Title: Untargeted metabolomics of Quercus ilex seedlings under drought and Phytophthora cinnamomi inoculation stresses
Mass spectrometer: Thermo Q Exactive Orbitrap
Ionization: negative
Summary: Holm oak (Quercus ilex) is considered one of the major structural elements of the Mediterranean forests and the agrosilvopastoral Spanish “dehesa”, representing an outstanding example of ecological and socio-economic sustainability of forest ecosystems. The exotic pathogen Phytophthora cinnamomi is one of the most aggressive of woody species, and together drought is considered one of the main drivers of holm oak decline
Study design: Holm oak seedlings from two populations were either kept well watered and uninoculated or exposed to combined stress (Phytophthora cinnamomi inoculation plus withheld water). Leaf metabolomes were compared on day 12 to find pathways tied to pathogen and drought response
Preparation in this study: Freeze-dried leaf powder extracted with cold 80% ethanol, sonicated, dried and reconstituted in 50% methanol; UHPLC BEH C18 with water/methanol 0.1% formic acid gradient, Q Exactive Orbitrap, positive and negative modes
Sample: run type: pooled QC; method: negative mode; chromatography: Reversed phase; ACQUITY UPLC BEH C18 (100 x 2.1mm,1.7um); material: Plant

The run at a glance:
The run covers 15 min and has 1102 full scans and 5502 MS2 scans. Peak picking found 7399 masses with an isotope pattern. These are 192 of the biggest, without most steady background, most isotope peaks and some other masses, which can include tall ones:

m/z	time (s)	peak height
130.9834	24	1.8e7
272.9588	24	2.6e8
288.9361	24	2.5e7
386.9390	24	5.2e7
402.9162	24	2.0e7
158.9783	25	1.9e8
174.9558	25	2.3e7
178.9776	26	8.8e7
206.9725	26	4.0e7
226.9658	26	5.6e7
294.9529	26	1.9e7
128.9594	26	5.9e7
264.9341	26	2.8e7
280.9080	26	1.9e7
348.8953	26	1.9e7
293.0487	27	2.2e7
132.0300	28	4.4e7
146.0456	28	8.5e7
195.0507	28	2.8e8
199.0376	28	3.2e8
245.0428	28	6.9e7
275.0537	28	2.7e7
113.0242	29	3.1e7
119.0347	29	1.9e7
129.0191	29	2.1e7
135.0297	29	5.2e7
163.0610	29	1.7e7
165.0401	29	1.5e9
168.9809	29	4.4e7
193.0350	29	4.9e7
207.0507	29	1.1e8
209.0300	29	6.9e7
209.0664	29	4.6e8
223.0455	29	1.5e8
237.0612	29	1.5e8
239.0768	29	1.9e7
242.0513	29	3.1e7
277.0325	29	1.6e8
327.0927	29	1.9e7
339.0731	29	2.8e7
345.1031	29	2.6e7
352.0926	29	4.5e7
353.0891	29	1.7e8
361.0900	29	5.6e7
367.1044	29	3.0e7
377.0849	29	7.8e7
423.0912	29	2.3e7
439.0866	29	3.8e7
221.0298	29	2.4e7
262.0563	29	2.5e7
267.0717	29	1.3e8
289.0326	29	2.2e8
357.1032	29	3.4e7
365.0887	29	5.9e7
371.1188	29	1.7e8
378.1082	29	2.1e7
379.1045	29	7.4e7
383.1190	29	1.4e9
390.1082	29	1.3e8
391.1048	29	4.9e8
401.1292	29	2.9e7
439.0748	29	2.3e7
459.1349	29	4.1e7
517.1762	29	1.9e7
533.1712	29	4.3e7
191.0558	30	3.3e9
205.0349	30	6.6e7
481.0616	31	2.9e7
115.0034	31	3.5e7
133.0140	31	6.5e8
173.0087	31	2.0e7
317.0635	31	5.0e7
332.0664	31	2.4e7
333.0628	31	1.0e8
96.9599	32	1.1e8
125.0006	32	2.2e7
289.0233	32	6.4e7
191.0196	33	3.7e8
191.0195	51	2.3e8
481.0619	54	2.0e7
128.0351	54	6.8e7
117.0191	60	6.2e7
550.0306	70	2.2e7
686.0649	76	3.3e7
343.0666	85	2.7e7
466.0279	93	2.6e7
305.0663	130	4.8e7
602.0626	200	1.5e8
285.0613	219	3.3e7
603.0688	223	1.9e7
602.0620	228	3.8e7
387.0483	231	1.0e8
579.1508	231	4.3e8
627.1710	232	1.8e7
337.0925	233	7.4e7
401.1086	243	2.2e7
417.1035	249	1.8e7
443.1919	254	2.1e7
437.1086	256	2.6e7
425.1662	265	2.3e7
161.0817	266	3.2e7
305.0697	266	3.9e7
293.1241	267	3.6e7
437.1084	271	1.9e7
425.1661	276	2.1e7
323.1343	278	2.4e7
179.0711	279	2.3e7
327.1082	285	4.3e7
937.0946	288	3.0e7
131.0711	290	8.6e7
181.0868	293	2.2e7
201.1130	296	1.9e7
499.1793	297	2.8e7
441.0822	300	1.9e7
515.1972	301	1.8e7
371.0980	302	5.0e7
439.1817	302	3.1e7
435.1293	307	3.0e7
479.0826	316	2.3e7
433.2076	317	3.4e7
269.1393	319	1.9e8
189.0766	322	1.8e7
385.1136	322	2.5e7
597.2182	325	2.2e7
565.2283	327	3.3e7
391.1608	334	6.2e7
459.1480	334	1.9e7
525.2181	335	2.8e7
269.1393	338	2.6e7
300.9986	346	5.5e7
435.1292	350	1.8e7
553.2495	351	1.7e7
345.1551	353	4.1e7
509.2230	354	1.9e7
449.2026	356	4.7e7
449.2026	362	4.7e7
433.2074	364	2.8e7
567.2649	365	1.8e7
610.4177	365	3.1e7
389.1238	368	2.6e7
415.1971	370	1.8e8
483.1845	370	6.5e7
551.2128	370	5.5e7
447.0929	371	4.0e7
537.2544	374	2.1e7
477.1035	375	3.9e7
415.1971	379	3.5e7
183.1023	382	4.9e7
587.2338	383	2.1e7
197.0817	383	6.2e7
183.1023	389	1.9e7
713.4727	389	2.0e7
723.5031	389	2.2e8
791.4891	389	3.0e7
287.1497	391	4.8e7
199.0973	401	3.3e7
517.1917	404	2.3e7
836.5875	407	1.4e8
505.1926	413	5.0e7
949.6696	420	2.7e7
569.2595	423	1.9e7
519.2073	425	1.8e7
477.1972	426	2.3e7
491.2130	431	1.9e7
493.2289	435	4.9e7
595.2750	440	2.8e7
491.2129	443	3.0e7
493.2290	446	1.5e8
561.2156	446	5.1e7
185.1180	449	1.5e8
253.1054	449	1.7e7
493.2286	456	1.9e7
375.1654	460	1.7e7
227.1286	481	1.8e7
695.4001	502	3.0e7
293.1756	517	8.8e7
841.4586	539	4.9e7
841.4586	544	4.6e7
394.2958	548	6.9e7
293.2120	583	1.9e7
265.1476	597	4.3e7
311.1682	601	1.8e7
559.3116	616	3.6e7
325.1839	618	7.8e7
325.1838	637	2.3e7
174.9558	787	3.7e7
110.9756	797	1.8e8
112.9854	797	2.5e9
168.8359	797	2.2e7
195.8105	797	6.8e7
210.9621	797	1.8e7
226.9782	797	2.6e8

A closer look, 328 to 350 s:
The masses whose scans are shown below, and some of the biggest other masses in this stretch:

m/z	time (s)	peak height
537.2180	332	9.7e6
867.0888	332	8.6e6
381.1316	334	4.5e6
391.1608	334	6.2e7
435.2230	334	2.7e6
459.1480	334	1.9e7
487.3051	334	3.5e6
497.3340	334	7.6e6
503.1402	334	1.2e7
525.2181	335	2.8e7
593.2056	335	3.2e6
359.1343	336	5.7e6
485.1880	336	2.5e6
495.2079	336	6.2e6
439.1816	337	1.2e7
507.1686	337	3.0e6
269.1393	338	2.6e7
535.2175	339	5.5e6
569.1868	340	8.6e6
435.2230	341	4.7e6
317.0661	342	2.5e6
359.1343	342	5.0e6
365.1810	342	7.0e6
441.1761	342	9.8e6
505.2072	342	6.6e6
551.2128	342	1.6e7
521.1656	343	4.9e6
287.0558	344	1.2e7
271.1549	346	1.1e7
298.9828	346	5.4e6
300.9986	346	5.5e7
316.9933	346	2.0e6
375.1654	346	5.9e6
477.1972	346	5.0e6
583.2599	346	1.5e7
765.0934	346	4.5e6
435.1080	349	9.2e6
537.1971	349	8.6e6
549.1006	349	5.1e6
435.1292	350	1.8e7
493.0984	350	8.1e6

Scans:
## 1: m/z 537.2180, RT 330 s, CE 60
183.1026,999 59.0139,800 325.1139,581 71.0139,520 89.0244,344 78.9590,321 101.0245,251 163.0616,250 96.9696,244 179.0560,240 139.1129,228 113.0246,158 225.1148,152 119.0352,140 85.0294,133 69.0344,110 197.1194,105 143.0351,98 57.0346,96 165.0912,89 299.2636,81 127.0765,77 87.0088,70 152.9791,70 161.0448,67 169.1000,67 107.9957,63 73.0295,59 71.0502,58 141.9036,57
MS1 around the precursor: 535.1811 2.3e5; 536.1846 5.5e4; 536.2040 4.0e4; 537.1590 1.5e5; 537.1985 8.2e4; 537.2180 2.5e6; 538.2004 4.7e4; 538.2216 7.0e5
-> Likely formula C22H36O12 ([M+HCOO]-, ion C23H37O14-). Estimated probability 0.99.
Peak formulas, by exact mass: 325.1139 C12H21O10-; 183.1026 C10H15O3-; 179.0560 C6H11O6-; 165.0912 C10H13O2-; 163.0616 C6H11O5-; 161.0448 C6H9O5-; 143.0351 C6H7O4-; 139.1129 C9H15O-; 127.0765 C7H11O2-; 119.0352 C4H7O4-; 113.0246 C5H5O3-; 101.0245 C4H5O3-; 89.0244 C3H5O3-; 87.0088 C3H3O3-; 85.0294 C4H5O2-; 73.0295 C3H5O2-; 71.0502 C4H7O-; 71.0139 C3H3O2-; 69.0344 C4H5O-; 59.0139 C2H3O2-; 57.0346 C3H5O-

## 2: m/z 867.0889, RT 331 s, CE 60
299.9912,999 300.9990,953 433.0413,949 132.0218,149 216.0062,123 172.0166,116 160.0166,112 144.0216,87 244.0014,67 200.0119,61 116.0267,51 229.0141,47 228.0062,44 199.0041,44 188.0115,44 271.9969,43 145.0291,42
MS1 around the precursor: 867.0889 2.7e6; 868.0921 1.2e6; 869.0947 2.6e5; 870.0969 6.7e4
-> The ion is C38H27O24-. Estimated probability 0.98.
Peak formulas, by exact mass: 433.0413 C19H13O12-; 145.0291 C9H5O2-

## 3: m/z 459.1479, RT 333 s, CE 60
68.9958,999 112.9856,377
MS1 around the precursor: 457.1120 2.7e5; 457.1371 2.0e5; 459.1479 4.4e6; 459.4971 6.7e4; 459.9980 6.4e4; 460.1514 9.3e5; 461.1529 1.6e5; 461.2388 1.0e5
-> The ion is C18H28NaO12-. Another ion of the same compound would help confirm this. Estimated probability 0.98.
Peak formulas, by exact mass: 112.9856 C2H2NaO4-; 68.9958 CH2NaO2-

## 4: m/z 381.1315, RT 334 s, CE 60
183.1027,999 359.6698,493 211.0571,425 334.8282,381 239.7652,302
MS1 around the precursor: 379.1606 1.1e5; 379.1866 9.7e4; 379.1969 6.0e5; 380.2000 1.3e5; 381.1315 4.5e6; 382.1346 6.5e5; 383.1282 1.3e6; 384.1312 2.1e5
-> Ion formula probably C15H26O9P-. Another ion of the same compound would help confirm this.

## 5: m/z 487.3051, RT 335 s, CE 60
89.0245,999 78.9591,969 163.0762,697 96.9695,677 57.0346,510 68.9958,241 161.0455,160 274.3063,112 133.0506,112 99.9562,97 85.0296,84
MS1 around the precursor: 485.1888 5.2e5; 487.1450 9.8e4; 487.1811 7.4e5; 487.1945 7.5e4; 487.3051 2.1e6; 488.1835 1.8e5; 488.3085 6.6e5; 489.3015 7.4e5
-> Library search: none. Ranked ion formulas (unconfirmed): C24H44ClN4O4-, score 0.12. Fragments with one fitting formula: 161.0455 C6H9O5-, 133.0506 C5H9O4-, 89.0245 C3H5O3-, 85.0296 C4H5O2-, 57.0346 C3H5O-. Commonly read as 161.0455 (hexose fragment), 89.0245 (lactate), though other structures fit.

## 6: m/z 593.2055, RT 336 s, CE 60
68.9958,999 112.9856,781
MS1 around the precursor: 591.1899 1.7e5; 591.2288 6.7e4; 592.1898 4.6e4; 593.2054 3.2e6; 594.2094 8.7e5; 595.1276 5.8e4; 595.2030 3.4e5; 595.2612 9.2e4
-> Ion formula probably C23H38NaO16-. Another ion of the same compound would help confirm this. Estimated probability 0.83.
Peak formulas, by exact mass: 112.9856 C2H2NaO4-; 68.9958 CH2NaO2-

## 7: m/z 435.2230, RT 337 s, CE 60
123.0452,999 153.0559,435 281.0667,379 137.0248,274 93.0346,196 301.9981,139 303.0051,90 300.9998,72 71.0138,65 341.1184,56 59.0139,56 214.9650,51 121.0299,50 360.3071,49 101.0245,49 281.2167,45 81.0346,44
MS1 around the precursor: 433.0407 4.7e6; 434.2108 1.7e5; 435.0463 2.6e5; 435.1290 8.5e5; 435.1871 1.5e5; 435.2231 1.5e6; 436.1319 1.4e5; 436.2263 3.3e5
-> Likely formula C19H34O8 ([M+HCOO]-, ion C20H35O10-). A better scan would help confirm this. Estimated probability 0.87.
Peak formulas, by exact mass: 153.0559 C8H9O3-; 137.0248 C7H5O3-; 123.0452 C7H7O2-; 121.0299 C7H5O2-; 101.0245 C4H5O3-; 93.0346 C6H5O-; 81.0346 C5H5O-; 71.0138 C3H3O2-; 59.0139 C2H3O2-

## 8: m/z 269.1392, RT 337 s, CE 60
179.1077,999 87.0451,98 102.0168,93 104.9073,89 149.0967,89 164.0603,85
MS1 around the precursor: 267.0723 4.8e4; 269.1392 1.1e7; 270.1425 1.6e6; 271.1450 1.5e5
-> Likely formula C14H22O5 ([M-H]-, ion C14H21O5-). Estimated probability 0.72.
Peak formulas, by exact mass: 179.1077 C11H15O2- (loss of C3H6O3); 149.0967 C10H13O- (loss of C4H8O4); 87.0451 C4H7O2- (loss of C10H14O3)

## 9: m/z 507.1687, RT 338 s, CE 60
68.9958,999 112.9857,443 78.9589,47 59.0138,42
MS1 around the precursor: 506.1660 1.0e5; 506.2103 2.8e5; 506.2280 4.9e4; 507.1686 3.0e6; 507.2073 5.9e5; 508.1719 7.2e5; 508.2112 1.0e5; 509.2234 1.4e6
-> Ion formula probably C19H32NaO14-. Another ion of the same compound would help confirm this. Estimated probability 0.90.
Peak formulas, by exact mass: 112.9857 C2H2NaO4-; 68.9958 CH2NaO2-; 59.0138 C2H3O2-

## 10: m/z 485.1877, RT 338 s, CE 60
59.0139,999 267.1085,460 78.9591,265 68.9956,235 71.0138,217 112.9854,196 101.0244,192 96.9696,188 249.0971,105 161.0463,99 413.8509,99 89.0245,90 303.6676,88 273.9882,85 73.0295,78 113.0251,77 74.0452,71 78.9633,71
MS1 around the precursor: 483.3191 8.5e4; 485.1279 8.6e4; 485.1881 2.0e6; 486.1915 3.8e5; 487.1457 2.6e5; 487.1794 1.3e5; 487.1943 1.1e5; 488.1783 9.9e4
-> Ion formula probably C19H33O14-. Estimated probability 0.89.
Peak formulas, by exact mass: 267.1085 C10H19O8-; 249.0971 C10H17O7-; 161.0463 C6H9O5-; 113.0251 C5H5O3-; 101.0244 C4H5O3-; 89.0245 C3H5O3-; 73.0295 C3H5O2-; 71.0138 C3H3O2-; 59.0139 C2H3O2-

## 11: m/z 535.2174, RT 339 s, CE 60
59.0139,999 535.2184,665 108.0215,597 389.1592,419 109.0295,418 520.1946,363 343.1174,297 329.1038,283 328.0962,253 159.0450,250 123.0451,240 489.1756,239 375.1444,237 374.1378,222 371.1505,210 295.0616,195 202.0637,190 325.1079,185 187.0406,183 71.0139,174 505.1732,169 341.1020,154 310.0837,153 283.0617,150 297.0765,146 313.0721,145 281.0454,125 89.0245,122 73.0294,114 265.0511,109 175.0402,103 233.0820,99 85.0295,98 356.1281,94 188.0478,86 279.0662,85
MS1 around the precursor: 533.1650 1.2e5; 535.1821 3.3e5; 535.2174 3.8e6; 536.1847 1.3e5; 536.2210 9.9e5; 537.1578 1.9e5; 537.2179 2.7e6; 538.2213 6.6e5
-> [M-H]- of C27H36O11; a weak lead is COc1cc(C2c3c(cc(OC)c(O)c3OC)CC(CO)C2COC2OC(C)C(O)C(O)C2O)ccc1O or something close to it. Estimated probability 0.51.
Peak formulas, by exact mass: 535.2184 C27H35O11- precursor; 520.1946 C26H32O11-•; 489.1756 C25H29O10- (loss of C2H6O); 375.1444 C20H23O7- (loss of C7H12O4); 374.1378 C20H22O7-•; 371.1505 C21H23O6- (loss of C6H12O5); 329.1038 C18H17O6-; 328.0962 C18H16O6-•; 325.1079 C19H17O5-; 313.0721 C17H13O6-; 310.0837 C18H14O5-•; 297.0765 C17H13O5-; 283.0617 C16H11O5-; 281.0454 C16H9O5-; 279.0662 C17H11O4-; 265.0511 C16H9O4-; 233.0820 C13H13O4-; 202.0637 C12H10O3-•; 187.0406 C11H7O3-; 175.0402 C10H7O3-; 159.0450 C10H7O2-; 123.0451 C7H7O2-; 109.0295 C6H5O2-; 108.0215 C6H4O2-•; 89.0245 C3H5O3-; 85.0295 C4H5O2-; 73.0294 C3H5O2-; 71.0139 C3H3O2-; 59.0139 C2H3O2-

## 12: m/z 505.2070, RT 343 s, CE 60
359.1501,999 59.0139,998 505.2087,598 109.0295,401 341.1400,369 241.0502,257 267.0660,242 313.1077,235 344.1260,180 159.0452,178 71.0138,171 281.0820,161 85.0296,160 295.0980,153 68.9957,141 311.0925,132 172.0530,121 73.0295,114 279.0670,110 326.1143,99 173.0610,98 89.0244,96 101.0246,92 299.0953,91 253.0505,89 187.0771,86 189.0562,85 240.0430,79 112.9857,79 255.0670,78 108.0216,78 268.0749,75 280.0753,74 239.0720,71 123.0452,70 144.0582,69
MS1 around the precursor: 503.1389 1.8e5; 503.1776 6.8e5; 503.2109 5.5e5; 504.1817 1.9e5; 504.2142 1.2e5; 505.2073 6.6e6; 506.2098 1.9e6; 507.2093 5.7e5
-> [M-H]- of C26H34O10; a weak lead is Aviculin, COc1cc(C2c3cc(O)c(OC)cc3CC(CO)C2COC2OC(C)C(O)C(O)C2O)ccc1O or something close to it. Estimated probability 0.52.
Ranked candidates for C26H34O10 [M-H]-: Aviculin, COc1cc(C2c3cc(O)c(OC)cc3CC(CO)C2COC2OC(C)C(O)C(O)C2O)ccc1O 0.18; COc1cc(C2c3cc(O)c(OC)cc3CC(COC3OC(C)C(O)C(O)C3O)C2CO)ccc1O (in silico) 0.06; something else 0.76
Peak formulas, by exact mass: 505.2087 C26H33O10- precursor; 359.1501 C20H23O6- (loss of C6H10O4); 344.1260 C19H20O6-•; 341.1400 C20H21O5- (loss of C6H12O5); 313.1077 C18H17O5- (loss of C8H16O5); 311.0925 C18H15O5- (loss of C8H18O5); 295.0980 C18H15O4-; 281.0820 C17H13O4-; 267.0660 C16H11O4-; 255.0670 C15H11O4-; 253.0505 C15H9O4-; 241.0502 C14H9O4-; 239.0720 C15H11O3-; 189.0562 C11H9O3-; 187.0771 C12H11O2-; 173.0610 C11H9O2-; 172.0530 C11H8O2-•; 159.0452 C10H7O2-; 123.0452 C7H7O2-; 109.0295 C6H5O2-; 101.0246 C4H5O3-; 89.0244 C3H5O3-; 85.0296 C4H5O2-; 73.0295 C3H5O2-; 71.0138 C3H3O2-; 59.0139 C2H3O2-

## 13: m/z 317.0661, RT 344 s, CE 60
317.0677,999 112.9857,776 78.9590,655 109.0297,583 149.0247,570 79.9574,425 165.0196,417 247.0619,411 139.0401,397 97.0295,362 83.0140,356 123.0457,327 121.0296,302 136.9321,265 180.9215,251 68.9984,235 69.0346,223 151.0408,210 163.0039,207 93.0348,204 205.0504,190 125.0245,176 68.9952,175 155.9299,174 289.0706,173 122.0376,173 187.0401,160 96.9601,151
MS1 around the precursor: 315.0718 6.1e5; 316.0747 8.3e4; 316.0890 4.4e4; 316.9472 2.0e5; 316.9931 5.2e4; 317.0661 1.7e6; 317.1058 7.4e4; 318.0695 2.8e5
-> Likely formula C16H14O7 ([M-H]-, ion C16H13O7-). Estimated probability 0.94. Likely class: Flavonoids.
Ranked candidates for C16H14O7 [M-H]-: O=Cc1c(O)cc(O)c2c1OC(c1ccc(O)c(O)c1)C(O)C2 0.29; O=Cc1c(O)cc2c(c1O)CC(O)C(c1ccc(O)c(O)c1)O2 0.08; Cc1c(O)cc2c(c1O)C(O)C(=O)C(c1ccc(O)c(O)c1)O2 0.03; something else 0.60
Peak formulas, by exact mass: 317.0677 C16H13O7- precursor; 247.0619 C13H11O5- (loss of C3H2O2); 205.0504 C11H9O4- (loss of C5H4O3); 187.0401 C11H7O3- (loss of C5H6O4); 165.0196 C8H5O4- (loss of C8H8O3); 151.0408 C8H7O3- (loss of C8H6O4); 149.0247 C8H5O3- (loss of C8H8O4); 139.0401 C7H7O3- (loss of C9H6O4); 125.0245 C6H5O3- (loss of C10H8O4); 123.0457 C7H7O2- (loss of C9H6O5); 122.0376 C7H6O2-•; 121.0296 C7H5O2- (loss of C9H8O5); 109.0297 C6H5O2-; 97.0295 C5H5O2-; 93.0348 C6H5O-; 83.0140 C4H3O2-; 69.0346 C4H5O-; 68.9984 C3HO2-

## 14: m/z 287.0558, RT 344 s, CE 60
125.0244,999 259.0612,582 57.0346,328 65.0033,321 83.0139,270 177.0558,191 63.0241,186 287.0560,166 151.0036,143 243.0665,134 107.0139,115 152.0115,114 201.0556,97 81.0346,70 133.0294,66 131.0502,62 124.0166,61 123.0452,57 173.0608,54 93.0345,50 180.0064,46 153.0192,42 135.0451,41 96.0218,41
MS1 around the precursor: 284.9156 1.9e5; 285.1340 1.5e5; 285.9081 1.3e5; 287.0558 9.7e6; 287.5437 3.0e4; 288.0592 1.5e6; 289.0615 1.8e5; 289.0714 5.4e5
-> Dihydrokaempferol, C15H12O6, [M-H]-, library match (level 2). SMILES O=C1c2c(O)cc(O)cc2OC(c2ccc(O)cc2)C1O. Class: Phenylpropanoids and polyketides / Flavonoids.
Peak formulas, by exact mass: 287.0560 C15H11O6- precursor; 259.0612 C14H11O5- (loss of CO); 243.0665 C14H11O4- (loss of CO2); 201.0556 C12H9O3- (loss of C3H2O3); 173.0608 C11H9O2- (loss of C4H2O4); 153.0192 C7H5O4- (loss of C8H6O2); 152.0115 C7H4O4-•; 135.0451 C8H7O2- (loss of C7H4O4); 133.0294 C8H5O2- (loss of C7H6O4); 131.0502 C9H7O- (loss of C6H4O5); 125.0244 C6H5O3- (loss of C9H6O3); 123.0452 C7H7O2- (loss of C8H4O4); 93.0345 C6H5O- from *c1ccc(O)cc1; 83.0139 C4H3O2-; 81.0346 C5H5O-; 65.0033 C4HO-; 63.0241 C5H3-; 57.0346 C3H5O-

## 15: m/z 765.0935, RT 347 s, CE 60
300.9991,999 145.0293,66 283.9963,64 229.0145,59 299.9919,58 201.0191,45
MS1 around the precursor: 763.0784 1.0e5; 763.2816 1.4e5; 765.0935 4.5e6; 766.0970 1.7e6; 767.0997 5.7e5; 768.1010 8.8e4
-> Likely formula C35H26O20 ([M-H]-, ion C35H25O20-). Estimated probability 0.92. Likely class: Tannins.
Peak formulas, by exact mass: 145.0293 C9H5O2-

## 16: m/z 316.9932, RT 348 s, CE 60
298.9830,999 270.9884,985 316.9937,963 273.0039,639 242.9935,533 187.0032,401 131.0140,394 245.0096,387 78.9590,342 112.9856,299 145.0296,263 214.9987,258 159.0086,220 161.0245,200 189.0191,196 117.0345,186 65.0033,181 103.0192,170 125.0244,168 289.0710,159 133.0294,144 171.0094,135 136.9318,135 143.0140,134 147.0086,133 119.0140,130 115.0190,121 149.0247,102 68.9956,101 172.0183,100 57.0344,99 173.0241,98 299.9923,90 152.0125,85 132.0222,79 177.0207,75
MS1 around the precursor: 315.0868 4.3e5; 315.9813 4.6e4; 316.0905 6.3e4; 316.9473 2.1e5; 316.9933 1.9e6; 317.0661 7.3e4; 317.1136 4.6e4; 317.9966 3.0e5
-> The ion is C14H5O9-. Estimated probability 0.99.

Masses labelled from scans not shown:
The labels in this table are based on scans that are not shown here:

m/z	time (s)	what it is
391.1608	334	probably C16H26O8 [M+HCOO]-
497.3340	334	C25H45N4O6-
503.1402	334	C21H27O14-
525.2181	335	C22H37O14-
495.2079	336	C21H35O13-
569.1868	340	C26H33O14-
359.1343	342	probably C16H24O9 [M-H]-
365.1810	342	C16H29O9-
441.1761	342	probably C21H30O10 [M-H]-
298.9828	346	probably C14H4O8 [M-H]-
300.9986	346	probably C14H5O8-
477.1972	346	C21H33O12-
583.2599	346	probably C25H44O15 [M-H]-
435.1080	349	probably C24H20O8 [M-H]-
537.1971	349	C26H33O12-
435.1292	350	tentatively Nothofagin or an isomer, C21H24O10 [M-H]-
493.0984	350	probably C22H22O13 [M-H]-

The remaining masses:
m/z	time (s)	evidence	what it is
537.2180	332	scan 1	probably C22H36O12 [M+HCOO]-
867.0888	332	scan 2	C38H27O24-
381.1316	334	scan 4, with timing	tentatively C15H26O9P-, though it may just be [M+Cl]- of the molecule that gives 391.1608 (C16H26O8)
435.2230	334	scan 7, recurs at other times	probably C19H34O8 [M+HCOO]- (perhaps background, or a peak's tail)
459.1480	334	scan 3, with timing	probably [M+HCOO+HCOONa]- of the molecule that gives 391.1608 (C16H26O8)
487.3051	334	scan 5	unknown
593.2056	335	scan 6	tentatively C23H38NaO16-
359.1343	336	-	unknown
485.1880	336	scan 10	tentatively C19H33O14-, which with 439.1816 and 507.1686 fits [M+HCOO]- of C18H32O12
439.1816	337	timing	probably [M-H]- of the molecule that gives 485.1880 (tentatively C18H32O12)
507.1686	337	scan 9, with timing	probably [M-H+HCOONa]- of the molecule that gives 485.1880 (tentatively C18H32O12)
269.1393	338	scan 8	probably C14H22O5 [M-H]-
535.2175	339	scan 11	tentatively COc1cc(C2c3c(cc(OC)c(O)c3OC)CC(CO)C2COC2OC(C)C(O)C(O)C2O)ccc1O or an isomer, C27H36O11 [M-H]-
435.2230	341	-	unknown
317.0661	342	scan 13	probably C16H14O7 [M-H]-
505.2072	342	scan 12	tentatively Aviculin or an isomer, C26H34O10 [M-H]-
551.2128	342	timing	probably [M+HCOO]- of the molecule that gives 505.2072 (tentatively Aviculin or an isomer)
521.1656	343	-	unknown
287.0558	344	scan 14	putatively Dihydrokaempferol, C15H12O6 [M-H]-
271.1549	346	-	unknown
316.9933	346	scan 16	C14H5O9-
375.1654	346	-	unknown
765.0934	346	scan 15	probably C35H26O20 [M-H]-
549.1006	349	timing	probably [M+CF3COO]- of the molecule that gives 435.1080 (C24H20O8)

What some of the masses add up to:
- At 334 s, 2 masses probably come from one molecule, C16H26O8: 391.1608 [M+HCOO]- and 459.1480 [M+HCOO+HCOONa]-.
- At 336 s, 3 masses probably come from one molecule, C18H32O12: 485.1880 [M+HCOO]-, 439.1816 [M-H]- and 507.1686 [M-H+HCOONa]-.
- At 342 s, 2 masses probably come from one molecule, tentatively Aviculin or an isomer (C26H34O10): 505.2072 [M-H]- and 551.2128 [M+HCOO]-.
- At 349 s, 2 masses probably come from one molecule, C24H20O8: 435.1080 [M-H]- and 549.1006 [M+CF3COO]-.